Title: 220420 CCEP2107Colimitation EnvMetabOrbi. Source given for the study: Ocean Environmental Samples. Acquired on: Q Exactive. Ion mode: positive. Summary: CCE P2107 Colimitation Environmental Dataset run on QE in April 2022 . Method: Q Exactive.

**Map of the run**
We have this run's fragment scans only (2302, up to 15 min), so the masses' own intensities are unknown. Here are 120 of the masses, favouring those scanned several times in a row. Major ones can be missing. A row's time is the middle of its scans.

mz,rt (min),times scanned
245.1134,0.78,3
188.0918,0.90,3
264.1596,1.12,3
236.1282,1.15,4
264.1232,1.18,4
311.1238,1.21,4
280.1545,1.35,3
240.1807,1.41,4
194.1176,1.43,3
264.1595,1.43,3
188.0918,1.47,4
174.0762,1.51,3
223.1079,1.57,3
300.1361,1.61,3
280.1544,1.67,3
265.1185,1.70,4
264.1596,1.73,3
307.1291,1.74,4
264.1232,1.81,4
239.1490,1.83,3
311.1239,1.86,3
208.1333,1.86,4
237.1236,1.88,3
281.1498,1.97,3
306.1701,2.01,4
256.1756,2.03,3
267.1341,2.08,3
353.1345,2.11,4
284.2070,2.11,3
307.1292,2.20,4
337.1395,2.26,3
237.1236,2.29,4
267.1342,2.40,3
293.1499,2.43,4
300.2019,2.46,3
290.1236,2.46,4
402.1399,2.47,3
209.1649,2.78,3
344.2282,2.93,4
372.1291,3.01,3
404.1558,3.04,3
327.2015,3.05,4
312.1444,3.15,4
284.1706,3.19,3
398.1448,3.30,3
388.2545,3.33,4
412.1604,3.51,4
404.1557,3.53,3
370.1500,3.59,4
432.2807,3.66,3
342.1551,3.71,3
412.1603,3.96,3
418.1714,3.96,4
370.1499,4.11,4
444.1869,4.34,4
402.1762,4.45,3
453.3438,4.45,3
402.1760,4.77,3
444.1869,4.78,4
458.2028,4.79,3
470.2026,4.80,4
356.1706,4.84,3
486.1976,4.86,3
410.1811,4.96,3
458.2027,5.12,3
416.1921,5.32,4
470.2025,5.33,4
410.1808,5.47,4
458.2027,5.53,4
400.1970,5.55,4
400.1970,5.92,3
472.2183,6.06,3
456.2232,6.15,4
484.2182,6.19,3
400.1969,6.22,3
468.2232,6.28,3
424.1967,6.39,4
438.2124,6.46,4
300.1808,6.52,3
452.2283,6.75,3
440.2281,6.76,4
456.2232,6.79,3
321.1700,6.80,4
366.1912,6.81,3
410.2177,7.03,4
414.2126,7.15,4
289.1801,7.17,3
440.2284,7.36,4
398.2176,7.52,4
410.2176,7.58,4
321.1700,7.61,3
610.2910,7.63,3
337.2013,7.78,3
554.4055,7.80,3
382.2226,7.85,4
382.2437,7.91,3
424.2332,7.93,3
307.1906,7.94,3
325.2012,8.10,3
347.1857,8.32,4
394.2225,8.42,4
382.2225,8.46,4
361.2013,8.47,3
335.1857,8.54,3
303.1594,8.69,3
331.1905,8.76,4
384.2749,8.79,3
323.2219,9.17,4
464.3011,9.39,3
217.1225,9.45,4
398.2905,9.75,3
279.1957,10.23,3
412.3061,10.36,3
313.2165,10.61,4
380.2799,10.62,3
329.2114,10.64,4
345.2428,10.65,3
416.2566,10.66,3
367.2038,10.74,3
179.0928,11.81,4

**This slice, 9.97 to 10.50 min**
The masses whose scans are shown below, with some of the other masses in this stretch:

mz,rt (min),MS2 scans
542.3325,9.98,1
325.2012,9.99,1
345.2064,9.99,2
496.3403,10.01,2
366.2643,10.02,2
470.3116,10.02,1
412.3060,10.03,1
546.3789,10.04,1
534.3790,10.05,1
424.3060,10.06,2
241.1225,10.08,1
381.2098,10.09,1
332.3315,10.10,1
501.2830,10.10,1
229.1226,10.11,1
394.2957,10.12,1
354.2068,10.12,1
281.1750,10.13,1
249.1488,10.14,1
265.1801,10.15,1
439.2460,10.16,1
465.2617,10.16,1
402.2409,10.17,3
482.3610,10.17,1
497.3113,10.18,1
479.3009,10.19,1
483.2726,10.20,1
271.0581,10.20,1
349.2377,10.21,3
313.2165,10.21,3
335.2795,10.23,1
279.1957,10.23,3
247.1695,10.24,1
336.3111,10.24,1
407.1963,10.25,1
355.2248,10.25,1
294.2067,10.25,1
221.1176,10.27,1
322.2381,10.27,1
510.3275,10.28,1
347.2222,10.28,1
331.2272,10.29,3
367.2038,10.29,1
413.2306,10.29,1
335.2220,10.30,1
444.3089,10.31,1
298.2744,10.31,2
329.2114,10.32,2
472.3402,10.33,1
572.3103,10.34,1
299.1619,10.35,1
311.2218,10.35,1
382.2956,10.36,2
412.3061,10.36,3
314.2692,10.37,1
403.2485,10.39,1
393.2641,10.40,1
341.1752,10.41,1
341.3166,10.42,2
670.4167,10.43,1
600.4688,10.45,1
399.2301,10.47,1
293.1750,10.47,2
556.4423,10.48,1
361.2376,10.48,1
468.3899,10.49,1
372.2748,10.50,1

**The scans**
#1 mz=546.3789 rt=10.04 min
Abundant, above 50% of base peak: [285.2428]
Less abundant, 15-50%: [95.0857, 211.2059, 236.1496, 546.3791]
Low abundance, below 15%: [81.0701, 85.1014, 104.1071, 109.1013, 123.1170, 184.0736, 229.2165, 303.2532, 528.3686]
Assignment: Lipid: LDGTS 22:6 (C32H51NO6, [M+H]+). Double-bond position and branching are not determined.
Peaks:
  546.3791 C32H52NO6+ (precursor)
  528.3686 C32H50NO5+ (H2O lost)
  303.2532 C17H35O4+
  285.2428 C17H33O3+
  236.1496 C10H22NO5+
  229.2165 C14H29O2+
  211.2059 C14H27O+
  123.1170 C9H15+
  109.1013 C8H13+
  95.0857 C7H11+
  85.1014 C6H13+
  81.0701 C6H9+

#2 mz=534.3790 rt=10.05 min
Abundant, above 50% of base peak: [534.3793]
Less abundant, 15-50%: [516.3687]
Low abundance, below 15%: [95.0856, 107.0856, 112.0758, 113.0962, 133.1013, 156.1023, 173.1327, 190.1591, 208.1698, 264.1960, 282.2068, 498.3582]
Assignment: The ion is C31H52NO6+.
Peaks:
  534.3793 C31H52NO6+ (precursor)
  516.3687 C31H50NO5+ (H2O lost)
  498.3582 C31H48NO4+ (2 H2O lost)
  282.2068 C16H28NO3+
  264.1960 C16H26NO2+
  208.1698 C13H22NO+
  190.1591 C13H20N+
  173.1327 C13H17+
  156.1023 C8H14NO2+
  133.1013 C10H13+
  113.0962 C7H13O+
  112.0758 C6H10NO+
  107.0856 C8H11+
  95.0856 C7H11+

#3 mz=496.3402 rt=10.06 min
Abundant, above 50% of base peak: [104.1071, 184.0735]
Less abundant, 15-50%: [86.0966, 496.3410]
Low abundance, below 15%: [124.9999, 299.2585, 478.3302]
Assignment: Fragments are those of a lysophosphatidylcholine. Mass fits LPC 16:0, C24H50NO7P, as [M+H]+.
Peaks:
  496.3410 C24H51NO7P+ (precursor)
  478.3302 C24H49NO6P+ (H2O lost)
  299.2585 C18H35O3+ (C6H16NO4P lost)
  184.0735 C5H15NO4P+
  124.9999 C2H6O4P+
  104.1071 C5H14NO+
  86.0966 C5H12N+

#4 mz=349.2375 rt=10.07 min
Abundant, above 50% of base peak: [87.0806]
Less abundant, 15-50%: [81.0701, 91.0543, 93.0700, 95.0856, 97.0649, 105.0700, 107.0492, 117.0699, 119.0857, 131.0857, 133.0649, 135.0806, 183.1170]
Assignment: Ion C21H33O4+, likely [M+H]+ of C21H32O4; structure open.
Peaks:
  183.1170 C14H15+
  135.0806 C9H11O+
  133.0649 C9H9O+
  131.0857 C10H11+
  119.0857 C9H11+
  117.0699 C9H9+
  107.0492 C7H7O+
  105.0700 C8H9+
  97.0649 C6H9O+
  95.0856 C7H11+
  93.0700 C7H9+
  91.0543 C7H7+
  87.0806 C5H11O+
  81.0701 C6H9+

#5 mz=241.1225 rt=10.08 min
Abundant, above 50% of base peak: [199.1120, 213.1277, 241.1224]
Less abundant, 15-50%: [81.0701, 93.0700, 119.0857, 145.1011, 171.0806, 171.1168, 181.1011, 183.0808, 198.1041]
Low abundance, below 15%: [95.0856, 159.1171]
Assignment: The ion is C16H17O2+.
Peaks:
  241.1224 C16H17O2+ (precursor)
  213.1277 C15H17O+ (CO lost)
  199.1120 C14H15O+ (C2H2O lost)
  198.1041 C14H14O+•
  183.0808 C13H11O+ (C3H6O lost)
  181.1011 C14H13+ (C2H4O2 lost)
  171.1168 C13H15+ (C3H2O2 lost)
  171.0806 C12H11O+ (C4H6O lost)
  159.1171 C12H15+ (C4H2O2 lost)
  145.1011 C11H13+ (C5H4O2 lost)
  119.0857 C9H11+ (C7H6O2 lost)
  95.0856 C7H11+ (C9H6O2 lost)
  93.0700 C7H9+ (C9H8O2 lost)
  81.0701 C6H9+ (C10H8O2 lost)

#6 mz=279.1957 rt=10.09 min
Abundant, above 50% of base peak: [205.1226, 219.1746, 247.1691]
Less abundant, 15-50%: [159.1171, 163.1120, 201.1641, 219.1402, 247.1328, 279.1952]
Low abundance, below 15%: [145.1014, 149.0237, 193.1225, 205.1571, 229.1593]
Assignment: The ion is C17H27O3+.
Peaks:
  279.1952 C17H27O3+ (precursor)
  247.1691 C16H23O2+ (CH4O lost)
  229.1593 C16H21O+
  219.1746 C15H23O+ (C2H4O2 lost)
  205.1226 C13H17O2+ (C4H10O lost)
  201.1641 C15H21+ (C2H6O3 lost)
  193.1225 C12H17O2+ (C5H10O lost)
  163.1120 C11H15O+ (C6H12O2 lost)
  159.1171 C12H15+ (C5H12O3 lost)
  145.1014 C11H13+ (C6H14O3 lost)

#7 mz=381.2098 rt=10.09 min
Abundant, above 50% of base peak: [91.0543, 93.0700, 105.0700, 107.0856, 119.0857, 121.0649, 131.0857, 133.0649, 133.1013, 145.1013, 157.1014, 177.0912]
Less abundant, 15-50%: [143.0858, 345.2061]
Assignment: Precursor ion composition C21H33O4S+; no structure assigned.
Peaks:
  345.2061 C21H29O4+
  177.0912 C11H13O2+
  157.1014 C12H13+
  145.1013 C11H13+
  143.0858 C11H11+
  133.1013 C10H13+
  133.0649 C9H9O+
  131.0857 C10H11+
  121.0649 C8H9O+
  119.0857 C9H11+
  107.0856 C8H11+
  105.0700 C8H9+
  93.0700 C7H9+
  91.0543 C7H7+

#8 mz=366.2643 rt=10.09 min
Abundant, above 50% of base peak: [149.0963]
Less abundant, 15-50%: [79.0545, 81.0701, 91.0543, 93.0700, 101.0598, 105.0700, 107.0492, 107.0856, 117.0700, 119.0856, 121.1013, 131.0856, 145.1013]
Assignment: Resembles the [M+NH4]+ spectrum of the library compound (CC1CCC2(C)C(CC(O)C(O)C23CO3)C1(C)CCc1ccoc1, m/z 352.2482); the precursor differs by +CH2. 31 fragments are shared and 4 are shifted. That gives C21H32O4 ([M+NH4]+). Treat the relationship as a lead only.
Peaks:
  149.0963 C10H13O+
  145.1013 C11H13+
  131.0856 C10H11+
  121.1013 C9H13+
  119.0856 C9H11+
  117.0700 C9H9+
  107.0856 C8H11+
  107.0492 C7H7O+
  105.0700 C8H9+
  93.0700 C7H9+
  91.0543 C7H7+
  79.0545 C6H7+

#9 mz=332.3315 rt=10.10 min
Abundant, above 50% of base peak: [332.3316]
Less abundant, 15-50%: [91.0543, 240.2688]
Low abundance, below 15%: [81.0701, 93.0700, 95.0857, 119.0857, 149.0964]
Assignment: [M]+ of C23H42N: Benzyl-dimethyl-tetradecylammonium, CCCCCCCCCCCCCC[N+](C)(C)Cc1ccccc1, or an isomer much like it. Class: Benzene and substituted derivatives.
Peaks:
  332.3316 C23H42N+ (precursor)
  240.2688 C16H34N+ (C7H8 lost)
  119.0857 C9H11+
  95.0857 C7H11+
  93.0700 C7H9+
  91.0543 C7H7+
  81.0701 C6H9+

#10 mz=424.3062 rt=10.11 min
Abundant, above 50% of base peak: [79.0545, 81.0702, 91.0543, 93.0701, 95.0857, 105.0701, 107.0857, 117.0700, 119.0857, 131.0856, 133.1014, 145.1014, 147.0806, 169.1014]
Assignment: Ion C24H42NO5+, likely [M+NH4]+ of C24H38O5; structure open.
Peaks:
  169.1014 C13H13+
  147.0806 C10H11O+
  145.1014 C11H13+
  133.1014 C10H13+
  131.0856 C10H11+
  119.0857 C9H11+
  117.0700 C9H9+
  107.0857 C8H11+
  105.0701 C8H9+
  95.0857 C7H11+
  93.0701 C7H9+
  91.0543 C7H7+
  81.0702 C6H9+
  79.0545 C6H7+

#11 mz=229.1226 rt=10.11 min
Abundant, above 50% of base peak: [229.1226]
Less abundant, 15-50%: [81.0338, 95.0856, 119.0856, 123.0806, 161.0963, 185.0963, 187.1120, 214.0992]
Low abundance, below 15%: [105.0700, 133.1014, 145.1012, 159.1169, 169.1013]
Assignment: The ion is C15H17O2+.
Peaks:
  229.1226 C15H17O2+ (precursor)
  214.0992 C14H14O2+•
  187.1120 C13H15O+ (C2H2O lost)
  185.0963 C13H13O+ (C2H4O lost)
  169.1013 C13H13+ (C2H4O2 lost)
  161.0963 C11H13O+ (C4H4O lost)
  159.1169 C12H15+ (C3H2O2 lost)
  145.1012 C11H13+ (C4H4O2 lost)
  133.1014 C10H13+ (C5H4O2 lost)
  123.0806 C8H11O+ (C7H6O lost)
  119.0856 C9H11+ (C6H6O2 lost)
  105.0700 C8H9+ (C7H8O2 lost)
  95.0856 C7H11+ (C8H6O2 lost)
  81.0338 C5H5O+ (C10H12O lost)

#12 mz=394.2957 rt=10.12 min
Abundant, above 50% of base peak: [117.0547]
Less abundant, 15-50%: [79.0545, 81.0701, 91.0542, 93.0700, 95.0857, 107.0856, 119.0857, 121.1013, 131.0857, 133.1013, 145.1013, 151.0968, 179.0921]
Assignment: Ion formula probably C23H40NO4+.
Peaks:
  151.0968 C6H15O4+
  145.1013 C11H13+
  133.1013 C10H13+
  131.0857 C10H11+
  121.1013 C9H13+
  119.0857 C9H11+
  117.0547 C5H9O3+
  107.0856 C8H11+
  95.0857 C7H11+
  93.0700 C7H9+
  91.0542 C7H7+
  81.0701 C6H9+
  79.0545 C6H7+

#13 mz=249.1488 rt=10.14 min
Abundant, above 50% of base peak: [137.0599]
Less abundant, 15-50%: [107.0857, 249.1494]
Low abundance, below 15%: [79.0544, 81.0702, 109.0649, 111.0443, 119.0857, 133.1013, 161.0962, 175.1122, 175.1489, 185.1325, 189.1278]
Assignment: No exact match. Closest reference: 1,7,7-Trimethyl-1,2,3,3a,5a,6,7,8-Octahydrocyclopenta[c]pentalene-4-Carboxylic Acid, CC1CCC2C(C(=O)O)=CC3CC(C)(C)CC132 ([M+H]+ 235.1693), shifted by +13.9793 (+O -H2). 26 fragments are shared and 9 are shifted. Formula C15H20O3, [M+H]+. The scaffold is a hypothesis.
Peaks:
  249.1494 C15H21O3+ (precursor)
  189.1278 C13H17O+ (C2H4O2 lost)
  175.1489 C13H19+ (C2H2O3 lost)
  175.1122 C12H15O+ (C3H6O2 lost)
  161.0962 C11H13O+ (C4H8O2 lost)
  137.0599 C8H9O2+ (C7H12O lost)
  133.1013 C10H13+ (C5H8O3 lost)
  119.0857 C9H11+ (C6H10O3 lost)
  111.0443 C6H7O2+ (C9H14O lost)
  109.0649 C7H9O+ (C8H12O2 lost)
  107.0857 C8H11+ (C7H10O3 lost)
  81.0702 C6H9+ (C9H12O3 lost)
  79.0544 C6H7+ (C9H14O3 lost)

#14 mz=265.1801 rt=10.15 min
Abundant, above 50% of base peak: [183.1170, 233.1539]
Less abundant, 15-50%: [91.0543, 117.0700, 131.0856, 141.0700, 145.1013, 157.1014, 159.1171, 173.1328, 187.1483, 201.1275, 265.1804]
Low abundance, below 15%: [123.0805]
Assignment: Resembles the [M+H-2H2O]+ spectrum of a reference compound (COC(=O)C1=CC(O)C23OC1CC2(C)CCC(C(C)C)O3, m/z 261.1485); the precursor differs by +H4. 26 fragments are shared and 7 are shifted. That gives C16H25O3+. The scaffold is a hypothesis.
Peaks:
  265.1804 C16H25O3+ (precursor)
  233.1539 C15H21O2+ (CH4O lost)
  201.1275 C14H17O+
  187.1483 C14H19+ (C2H6O3 lost)
  183.1170 C14H15+
  173.1328 C13H17+ (C3H8O3 lost)
  159.1171 C12H15+ (C4H10O3 lost)
  145.1013 C11H13+ (C5H12O3 lost)
  131.0856 C10H11+ (C6H14O3 lost)
  123.0805 C8H11O+ (C8H14O2 lost)
  117.0700 C9H9+ (C7H16O3 lost)
  91.0543 C7H7+ (C9H18O3 lost)

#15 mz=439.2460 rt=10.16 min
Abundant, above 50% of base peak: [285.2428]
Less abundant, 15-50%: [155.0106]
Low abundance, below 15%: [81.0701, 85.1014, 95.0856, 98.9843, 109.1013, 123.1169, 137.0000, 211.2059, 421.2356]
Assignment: The ion is C20H40O8P+. Class: Glycerophospholipids.
Peaks:
  421.2356 C20H38O7P+ (H2O lost)
  285.2428 C17H33O3+ (C3H7O5P lost)
  211.2059 C14H27O+
  155.0106 C3H8O5P+
  137.0000 C3H6O4P+
  123.1169 C9H15+
  109.1013 C8H13+
  98.9843 H4O4P+
  95.0856 C7H11+
  85.1014 C6H13+
  81.0701 C6H9+

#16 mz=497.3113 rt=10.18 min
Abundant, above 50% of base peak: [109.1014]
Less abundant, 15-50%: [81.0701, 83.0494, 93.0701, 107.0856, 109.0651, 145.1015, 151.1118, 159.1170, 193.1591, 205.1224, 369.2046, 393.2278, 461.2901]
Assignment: The ion is C27H45O8+.
Peaks:
  461.2901 C27H41O6+ (2 H2O lost)
  393.2278 C22H33O6+ (C5H12O2 lost)
  205.1224 C13H17O2+
  193.1591 C13H21O+
  159.1170 C12H15+
  151.1118 C10H15O+
  145.1015 C11H13+
  109.1014 C8H13+
  109.0651 C7H9O+
  107.0856 C8H11+
  93.0701 C7H9+
  83.0494 C5H7O+
  81.0701 C6H9+

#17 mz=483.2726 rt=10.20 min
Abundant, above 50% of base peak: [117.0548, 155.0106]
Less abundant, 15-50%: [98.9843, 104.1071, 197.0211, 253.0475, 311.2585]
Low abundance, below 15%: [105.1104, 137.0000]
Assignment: [M+H]+ of LPG 16:1, C22H43O9P.
Peaks:
  311.2585 C19H35O3+ (C3H9O6P lost)
  253.0475 C8H14O7P+
  197.0211 C5H10O6P+
  155.0106 C3H8O5P+
  137.0000 C3H6O4P+
  117.0548 C5H9O3+
  98.9843 H4O4P+

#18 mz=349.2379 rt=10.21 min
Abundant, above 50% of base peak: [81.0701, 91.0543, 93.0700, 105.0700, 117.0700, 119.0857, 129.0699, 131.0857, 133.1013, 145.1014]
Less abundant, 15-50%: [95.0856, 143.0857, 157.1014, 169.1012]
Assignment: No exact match. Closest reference: FA 20:4;O ([M+H-H2O]+ 303.2319), shifted by +46.0055 (+CH2O2). (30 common, 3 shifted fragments) That gives C21H33O4+. Treat the relationship as a lead only.
Peaks:
  169.1012 C13H13+
  157.1014 C12H13+ (C9H20O4 lost)
  145.1014 C11H13+
  143.0857 C11H11+
  133.1013 C10H13+
  131.0857 C10H11+
  129.0699 C10H9+
  119.0857 C9H11+
  117.0700 C9H9+
  105.0700 C8H9+
  95.0856 C7H11+
  93.0700 C7H9+
  91.0543 C7H7+
  81.0701 C6H9+

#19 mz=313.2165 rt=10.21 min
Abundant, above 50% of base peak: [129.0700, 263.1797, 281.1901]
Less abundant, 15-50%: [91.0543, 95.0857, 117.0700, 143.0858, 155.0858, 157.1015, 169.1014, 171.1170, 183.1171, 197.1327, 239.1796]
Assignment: The ion is C21H29O2+.
Peaks:
  281.1901 C20H25O+ (CH4O lost)
  263.1797 C20H23+
  239.1796 C18H23+ (C3H6O2 lost)
  197.1327 C15H17+ (C6H12O2 lost)
  183.1171 C14H15+ (C7H14O2 lost)
  171.1170 C13H15+ (C8H14O2 lost)
  169.1014 C13H13+ (C8H16O2 lost)
  157.1015 C12H13+ (C9H16O2 lost)
  155.0858 C12H11+ (C9H18O2 lost)
  143.0858 C11H11+ (C10H18O2 lost)
  129.0700 C10H9+ (C11H20O2 lost)
  117.0700 C9H9+ (C12H20O2 lost)
  95.0857 C7H11+
  91.0543 C7H7+

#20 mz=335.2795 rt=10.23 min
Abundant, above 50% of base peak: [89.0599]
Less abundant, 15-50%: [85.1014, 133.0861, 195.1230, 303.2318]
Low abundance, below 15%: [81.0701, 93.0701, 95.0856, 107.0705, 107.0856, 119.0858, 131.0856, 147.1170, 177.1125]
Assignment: Ion C18H39O5+, likely [M+H]+ of C18H38O5; structure open. Class: Organooxygen compounds.
Chance of each structure for C18H38O5 [M+H]+:
  2-[2-[2-(2-decoxyethoxy)ethoxy]ethoxy]ethanol, CCCCCCCCCCOCCOCCOCCOCCO: 0.18
  none of these: 0.82
Peaks:
  195.1230 C8H19O5+ (C10H20 lost)
  147.1170 C11H15+
  131.0856 C10H11+
  119.0858 C9H11+
  107.0856 C8H11+
  107.0705 C4H11O3+
  95.0856 C7H11+
  93.0701 C7H9+
  85.1014 C6H13+
  81.0701 C6H9+

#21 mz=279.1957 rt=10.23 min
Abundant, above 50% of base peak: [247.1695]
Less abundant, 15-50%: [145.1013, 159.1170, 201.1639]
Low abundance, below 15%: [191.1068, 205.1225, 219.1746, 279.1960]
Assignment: The ion is C17H27O3+.
Peaks:
  279.1960 C17H27O3+ (precursor)
  247.1695 C16H23O2+ (CH4O lost)
  219.1746 C15H23O+ (C2H4O2 lost)
  205.1225 C13H17O2+ (C4H10O lost)
  201.1639 C15H21+ (C2H6O3 lost)
  191.1068 C12H15O2+ (C5H12O lost)
  159.1170 C12H15+ (C5H12O3 lost)
  145.1013 C11H13+ (C6H14O3 lost)

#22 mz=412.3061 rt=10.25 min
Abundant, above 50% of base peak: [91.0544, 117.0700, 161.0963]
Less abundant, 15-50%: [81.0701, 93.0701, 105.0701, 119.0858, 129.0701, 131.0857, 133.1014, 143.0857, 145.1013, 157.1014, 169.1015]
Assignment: The ion is C23H42NO5+.
Peaks:
  169.1015 C13H13+
  161.0963 C11H13O+
  157.1014 C12H13+
  145.1013 C11H13+
  143.0857 C11H11+
  133.1014 C10H13+
  131.0857 C10H11+
  129.0701 C10H9+
  119.0858 C9H11+
  117.0700 C9H9+
  105.0701 C8H9+
  93.0701 C7H9+
  91.0544 C7H7+
  81.0701 C6H9+

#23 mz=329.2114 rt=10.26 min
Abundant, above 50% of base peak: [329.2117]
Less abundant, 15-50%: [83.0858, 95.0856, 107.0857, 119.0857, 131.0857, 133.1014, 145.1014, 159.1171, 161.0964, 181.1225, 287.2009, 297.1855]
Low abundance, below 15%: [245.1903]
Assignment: The ion is C21H29O3+.
Peaks:
  329.2117 C21H29O3+ (precursor)
  297.1855 C20H25O2+ (CH4O lost)
  287.2009 C19H27O2+ (C2H2O lost)
  245.1903 C17H25O+ (C4H4O2 lost)
  181.1225 C11H17O2+ (C10H12O lost)
  161.0964 C11H13O+ (C10H16O2 lost)
  159.1171 C12H15+ (C9H14O3 lost)
  145.1014 C11H13+ (C10H16O3 lost)
  133.1014 C10H13+ (C11H16O3 lost)
  131.0857 C10H11+ (C11H18O3 lost)
  119.0857 C9H11+
  107.0857 C8H11+
  95.0856 C7H11+
  83.0858 C6H11+

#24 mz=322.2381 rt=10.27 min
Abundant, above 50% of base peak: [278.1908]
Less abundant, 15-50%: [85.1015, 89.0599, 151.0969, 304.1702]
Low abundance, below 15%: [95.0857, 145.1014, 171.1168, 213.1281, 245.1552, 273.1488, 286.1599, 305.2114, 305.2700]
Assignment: Ion C19H32NO3+, likely [M+NH4]+ of C19H28O3; structure open. Some main peaks are unassigned, so the spectrum may be mixed.

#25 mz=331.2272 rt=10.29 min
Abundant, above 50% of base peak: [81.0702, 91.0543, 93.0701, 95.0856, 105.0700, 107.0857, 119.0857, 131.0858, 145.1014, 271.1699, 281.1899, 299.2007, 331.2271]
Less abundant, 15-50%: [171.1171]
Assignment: The ion is C21H31O3+.
Peaks:
  331.2271 C21H31O3+ (precursor)
  299.2007 C20H27O2+ (CH4O lost)
  281.1899 C20H25O+
  271.1699 C18H23O2+ (C3H8O lost)
  171.1171 C13H15+ (C8H16O3 lost)
  145.1014 C11H13+ (C10H18O3 lost)
  131.0858 C10H11+
  119.0857 C9H11+
  107.0857 C8H11+
  105.0700 C8H9+
  95.0856 C7H11+
  93.0701 C7H9+
  91.0543 C7H7+
  81.0702 C6H9+

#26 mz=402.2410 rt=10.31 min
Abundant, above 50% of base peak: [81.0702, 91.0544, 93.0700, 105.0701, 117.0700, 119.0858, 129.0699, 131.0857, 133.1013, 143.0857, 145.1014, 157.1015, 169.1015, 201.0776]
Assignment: The ion is C21H37ClNO4+. Another ion of the same compound would help confirm this.
Peaks:
  169.1015 C13H13+
  157.1015 C12H13+
  145.1014 C11H13+
  143.0857 C11H11+
  133.1013 C10H13+
  131.0857 C10H11+
  129.0699 C10H9+
  119.0858 C9H11+
  117.0700 C9H9+
  105.0701 C8H9+
  93.0700 C7H9+
  91.0544 C7H7+
  81.0702 C6H9+

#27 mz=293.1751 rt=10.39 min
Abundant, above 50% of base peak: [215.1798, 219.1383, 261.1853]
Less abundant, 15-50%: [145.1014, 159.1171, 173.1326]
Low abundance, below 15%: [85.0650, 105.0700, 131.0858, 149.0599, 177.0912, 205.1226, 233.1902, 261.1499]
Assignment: The ion is C17H25O4+.
Peaks:
  219.1383 C14H19O2+ (C3H6O2 lost)
  215.1798 C16H23+ (CH2O4 lost)
  205.1226 C13H17O2+ (C4H8O2 lost)
  177.0912 C11H13O2+ (C6H12O2 lost)
  173.1326 C13H17+ (C4H8O4 lost)
  159.1171 C12H15+ (C5H10O4 lost)
  149.0599 C9H9O2+ (C8H16O2 lost)
  145.1014 C11H13+ (C6H12O4 lost)
  131.0858 C10H11+ (C7H14O4 lost)
  105.0700 C8H9+ (C9H16O4 lost)
  85.0650 C5H9O+

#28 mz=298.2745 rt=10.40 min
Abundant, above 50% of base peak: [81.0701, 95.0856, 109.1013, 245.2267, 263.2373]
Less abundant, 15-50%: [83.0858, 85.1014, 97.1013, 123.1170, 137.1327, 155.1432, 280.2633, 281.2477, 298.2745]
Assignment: The ion is C18H36NO2+. Class: Fatty Acyls.
Peaks:
  298.2745 C18H36NO2+ (precursor)
  281.2477 C18H33O2+ (NH3 lost)
  280.2633 C18H34NO+ (H2O lost)
  263.2373 C18H31O+ (H2O + NH3 lost)
  245.2267 C18H29+ (2 H2O + NH3 lost)
  155.1432 C10H19O+ (C8H17NO lost)
  137.1327 C10H17+ (C8H19NO2 lost)
  123.1170 C9H15+ (C9H21NO2 lost)
  109.1013 C8H13+ (C10H23NO2 lost)
  97.1013 C7H13+
  95.0856 C7H11+
  85.1014 C6H13+
  83.0858 C6H11+
  81.0701 C6H9+

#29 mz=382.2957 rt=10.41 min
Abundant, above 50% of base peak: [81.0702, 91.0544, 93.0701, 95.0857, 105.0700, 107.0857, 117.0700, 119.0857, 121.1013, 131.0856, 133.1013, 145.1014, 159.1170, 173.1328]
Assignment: The ion is C22H40NO4+.
Peaks:
  173.1328 C13H17+
  159.1170 C12H15+
  145.1014 C11H13+
  133.1013 C10H13+
  131.0856 C10H11+
  121.1013 C9H13+
  119.0857 C9H11+
  117.0700 C9H9+
  107.0857 C8H11+
  105.0700 C8H9+
  95.0857 C7H11+
  93.0701 C7H9+
  91.0544 C7H7+
  81.0702 C6H9+

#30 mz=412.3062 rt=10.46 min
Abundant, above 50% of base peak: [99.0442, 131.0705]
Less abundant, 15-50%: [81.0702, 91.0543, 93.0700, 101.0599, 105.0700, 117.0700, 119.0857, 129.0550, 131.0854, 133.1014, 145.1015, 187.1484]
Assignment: The ion is C23H42NO5+.
Peaks:
  187.1484 C14H19+
  145.1015 C11H13+
  133.1014 C10H13+
  131.0854 C10H11+
  131.0705 C6H11O3+
  129.0550 C6H9O3+
  119.0857 C9H11+
  117.0700 C9H9+
  105.0700 C8H9+
  101.0599 C5H9O2+
  99.0442 C5H7O2+
  93.0700 C7H9+
  91.0543 C7H7+
  81.0702 C6H9+

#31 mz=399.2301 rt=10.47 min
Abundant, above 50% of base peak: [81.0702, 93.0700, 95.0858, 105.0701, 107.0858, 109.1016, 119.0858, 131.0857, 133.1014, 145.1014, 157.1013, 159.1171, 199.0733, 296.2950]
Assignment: By mass alone: 159.1171 C12H15+, 157.1013 C12H13+, 145.1014 C11H13+, 133.1014 C10H13+, 131.0857 C10H11+, 119.0858 C9H11+, 109.1016 C8H13+, 107.0858 C8H11+, 105.0701 C8H9+, 95.0858 C7H11+, 93.0700 C7H9+, 81.0702 C6H9+.

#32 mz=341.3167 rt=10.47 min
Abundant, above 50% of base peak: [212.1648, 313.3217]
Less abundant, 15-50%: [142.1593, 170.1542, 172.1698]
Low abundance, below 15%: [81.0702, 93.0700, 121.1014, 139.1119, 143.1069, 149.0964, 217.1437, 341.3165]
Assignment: Ion C20H41N2O2+, likely [M+H]+ of C20H40N2O2; structure open.
Peaks:
  341.3165 C20H41N2O2+ (precursor)
  313.3217 C19H41N2O+ (CO lost)
  212.1648 C12H22NO2+ (C8H19N lost)
  172.1698 C10H22NO+ (C10H19NO lost)
  170.1542 C10H20NO+ (C10H21NO lost)
  149.0964 C10H13O+
  143.1069 C8H15O2+ (C12H26N2 lost)
  142.1593 C9H20N+ (C11H21NO2 lost)
  139.1119 C9H15O+
  121.1014 C9H13+
  93.0700 C7H9+
  81.0702 C6H9+

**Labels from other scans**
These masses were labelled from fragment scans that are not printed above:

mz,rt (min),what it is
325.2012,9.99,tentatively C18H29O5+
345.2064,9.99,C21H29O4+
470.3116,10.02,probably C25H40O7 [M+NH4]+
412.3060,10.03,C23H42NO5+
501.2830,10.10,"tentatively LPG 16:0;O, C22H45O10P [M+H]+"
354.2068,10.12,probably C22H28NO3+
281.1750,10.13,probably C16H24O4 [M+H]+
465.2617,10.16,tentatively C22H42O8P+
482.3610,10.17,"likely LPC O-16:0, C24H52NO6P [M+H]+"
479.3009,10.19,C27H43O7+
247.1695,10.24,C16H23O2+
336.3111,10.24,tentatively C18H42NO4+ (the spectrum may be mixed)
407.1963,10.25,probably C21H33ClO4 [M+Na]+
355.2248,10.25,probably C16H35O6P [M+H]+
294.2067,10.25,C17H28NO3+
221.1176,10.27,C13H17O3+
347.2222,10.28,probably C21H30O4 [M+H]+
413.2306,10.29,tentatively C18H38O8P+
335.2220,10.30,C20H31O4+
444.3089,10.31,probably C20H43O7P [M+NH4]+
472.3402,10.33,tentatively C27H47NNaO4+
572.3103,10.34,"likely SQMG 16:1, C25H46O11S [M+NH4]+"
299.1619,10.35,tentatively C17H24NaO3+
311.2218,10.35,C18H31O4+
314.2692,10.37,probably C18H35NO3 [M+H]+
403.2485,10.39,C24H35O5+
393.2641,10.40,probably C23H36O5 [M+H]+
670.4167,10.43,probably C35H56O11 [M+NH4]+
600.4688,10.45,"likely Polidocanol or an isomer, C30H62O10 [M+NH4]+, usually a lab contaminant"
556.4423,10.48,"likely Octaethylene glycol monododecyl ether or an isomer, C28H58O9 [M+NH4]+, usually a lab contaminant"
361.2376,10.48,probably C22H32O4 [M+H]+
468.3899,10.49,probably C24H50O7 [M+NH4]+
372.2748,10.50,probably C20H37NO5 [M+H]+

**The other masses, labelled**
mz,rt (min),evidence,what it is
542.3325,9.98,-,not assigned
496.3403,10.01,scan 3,"LPC 16:0, C24H50NO7P [M+H]+"
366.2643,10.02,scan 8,probably C21H32O4 [M+NH4]+
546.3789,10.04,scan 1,"LDGTS 22:6, C32H51NO6 [M+H]+"
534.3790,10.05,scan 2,C31H52NO6+
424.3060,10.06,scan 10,probably C24H38O5 [M+NH4]+
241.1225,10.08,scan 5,C16H17O2+
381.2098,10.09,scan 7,C21H33O4S+
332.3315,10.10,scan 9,"Benzyl-dimethyl-tetradecylammonium or an isomer, C23H42N [M]+, usually a lab contaminant"
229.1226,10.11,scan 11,C15H17O2+
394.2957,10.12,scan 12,tentatively C23H40NO4+
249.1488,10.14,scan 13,probably C15H20O3 [M+H]+
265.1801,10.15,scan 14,C16H25O3+
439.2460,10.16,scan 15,C20H40O8P+
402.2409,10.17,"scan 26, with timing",probably [M+NH4]+ of the molecule that gives 407.1963 (C21H33ClO4)
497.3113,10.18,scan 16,C27H45O8+
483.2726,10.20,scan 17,"LPG 16:1, C22H43O9P [M+H]+"
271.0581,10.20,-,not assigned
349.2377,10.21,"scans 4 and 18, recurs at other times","probably C21H32O4 [M+H]+ (perhaps background, or a peak's tail)"
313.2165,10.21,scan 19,C21H29O2+
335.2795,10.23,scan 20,probably C18H38O5 [M+H]+
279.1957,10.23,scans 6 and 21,C17H27O3+
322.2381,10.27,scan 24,probably C19H28O3 [M+NH4]+ (the spectrum may be mixed)
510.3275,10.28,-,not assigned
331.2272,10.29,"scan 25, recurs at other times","C21H31O3+ (perhaps background, or a peak's tail)"
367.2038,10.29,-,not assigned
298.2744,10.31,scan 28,C18H36NO2+
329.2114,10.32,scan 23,C21H29O3+
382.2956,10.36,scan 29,C22H40NO4+
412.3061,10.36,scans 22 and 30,C23H42NO5+
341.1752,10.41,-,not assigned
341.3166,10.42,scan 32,probably C20H40N2O2 [M+H]+
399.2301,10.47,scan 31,not assigned
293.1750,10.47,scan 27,C17H25O4+

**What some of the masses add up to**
- At 10.25 min, 2 masses probably come from one molecule, C21H33ClO4: 407.1963 [M+Na]+ and 402.2409 [M+NH4]+.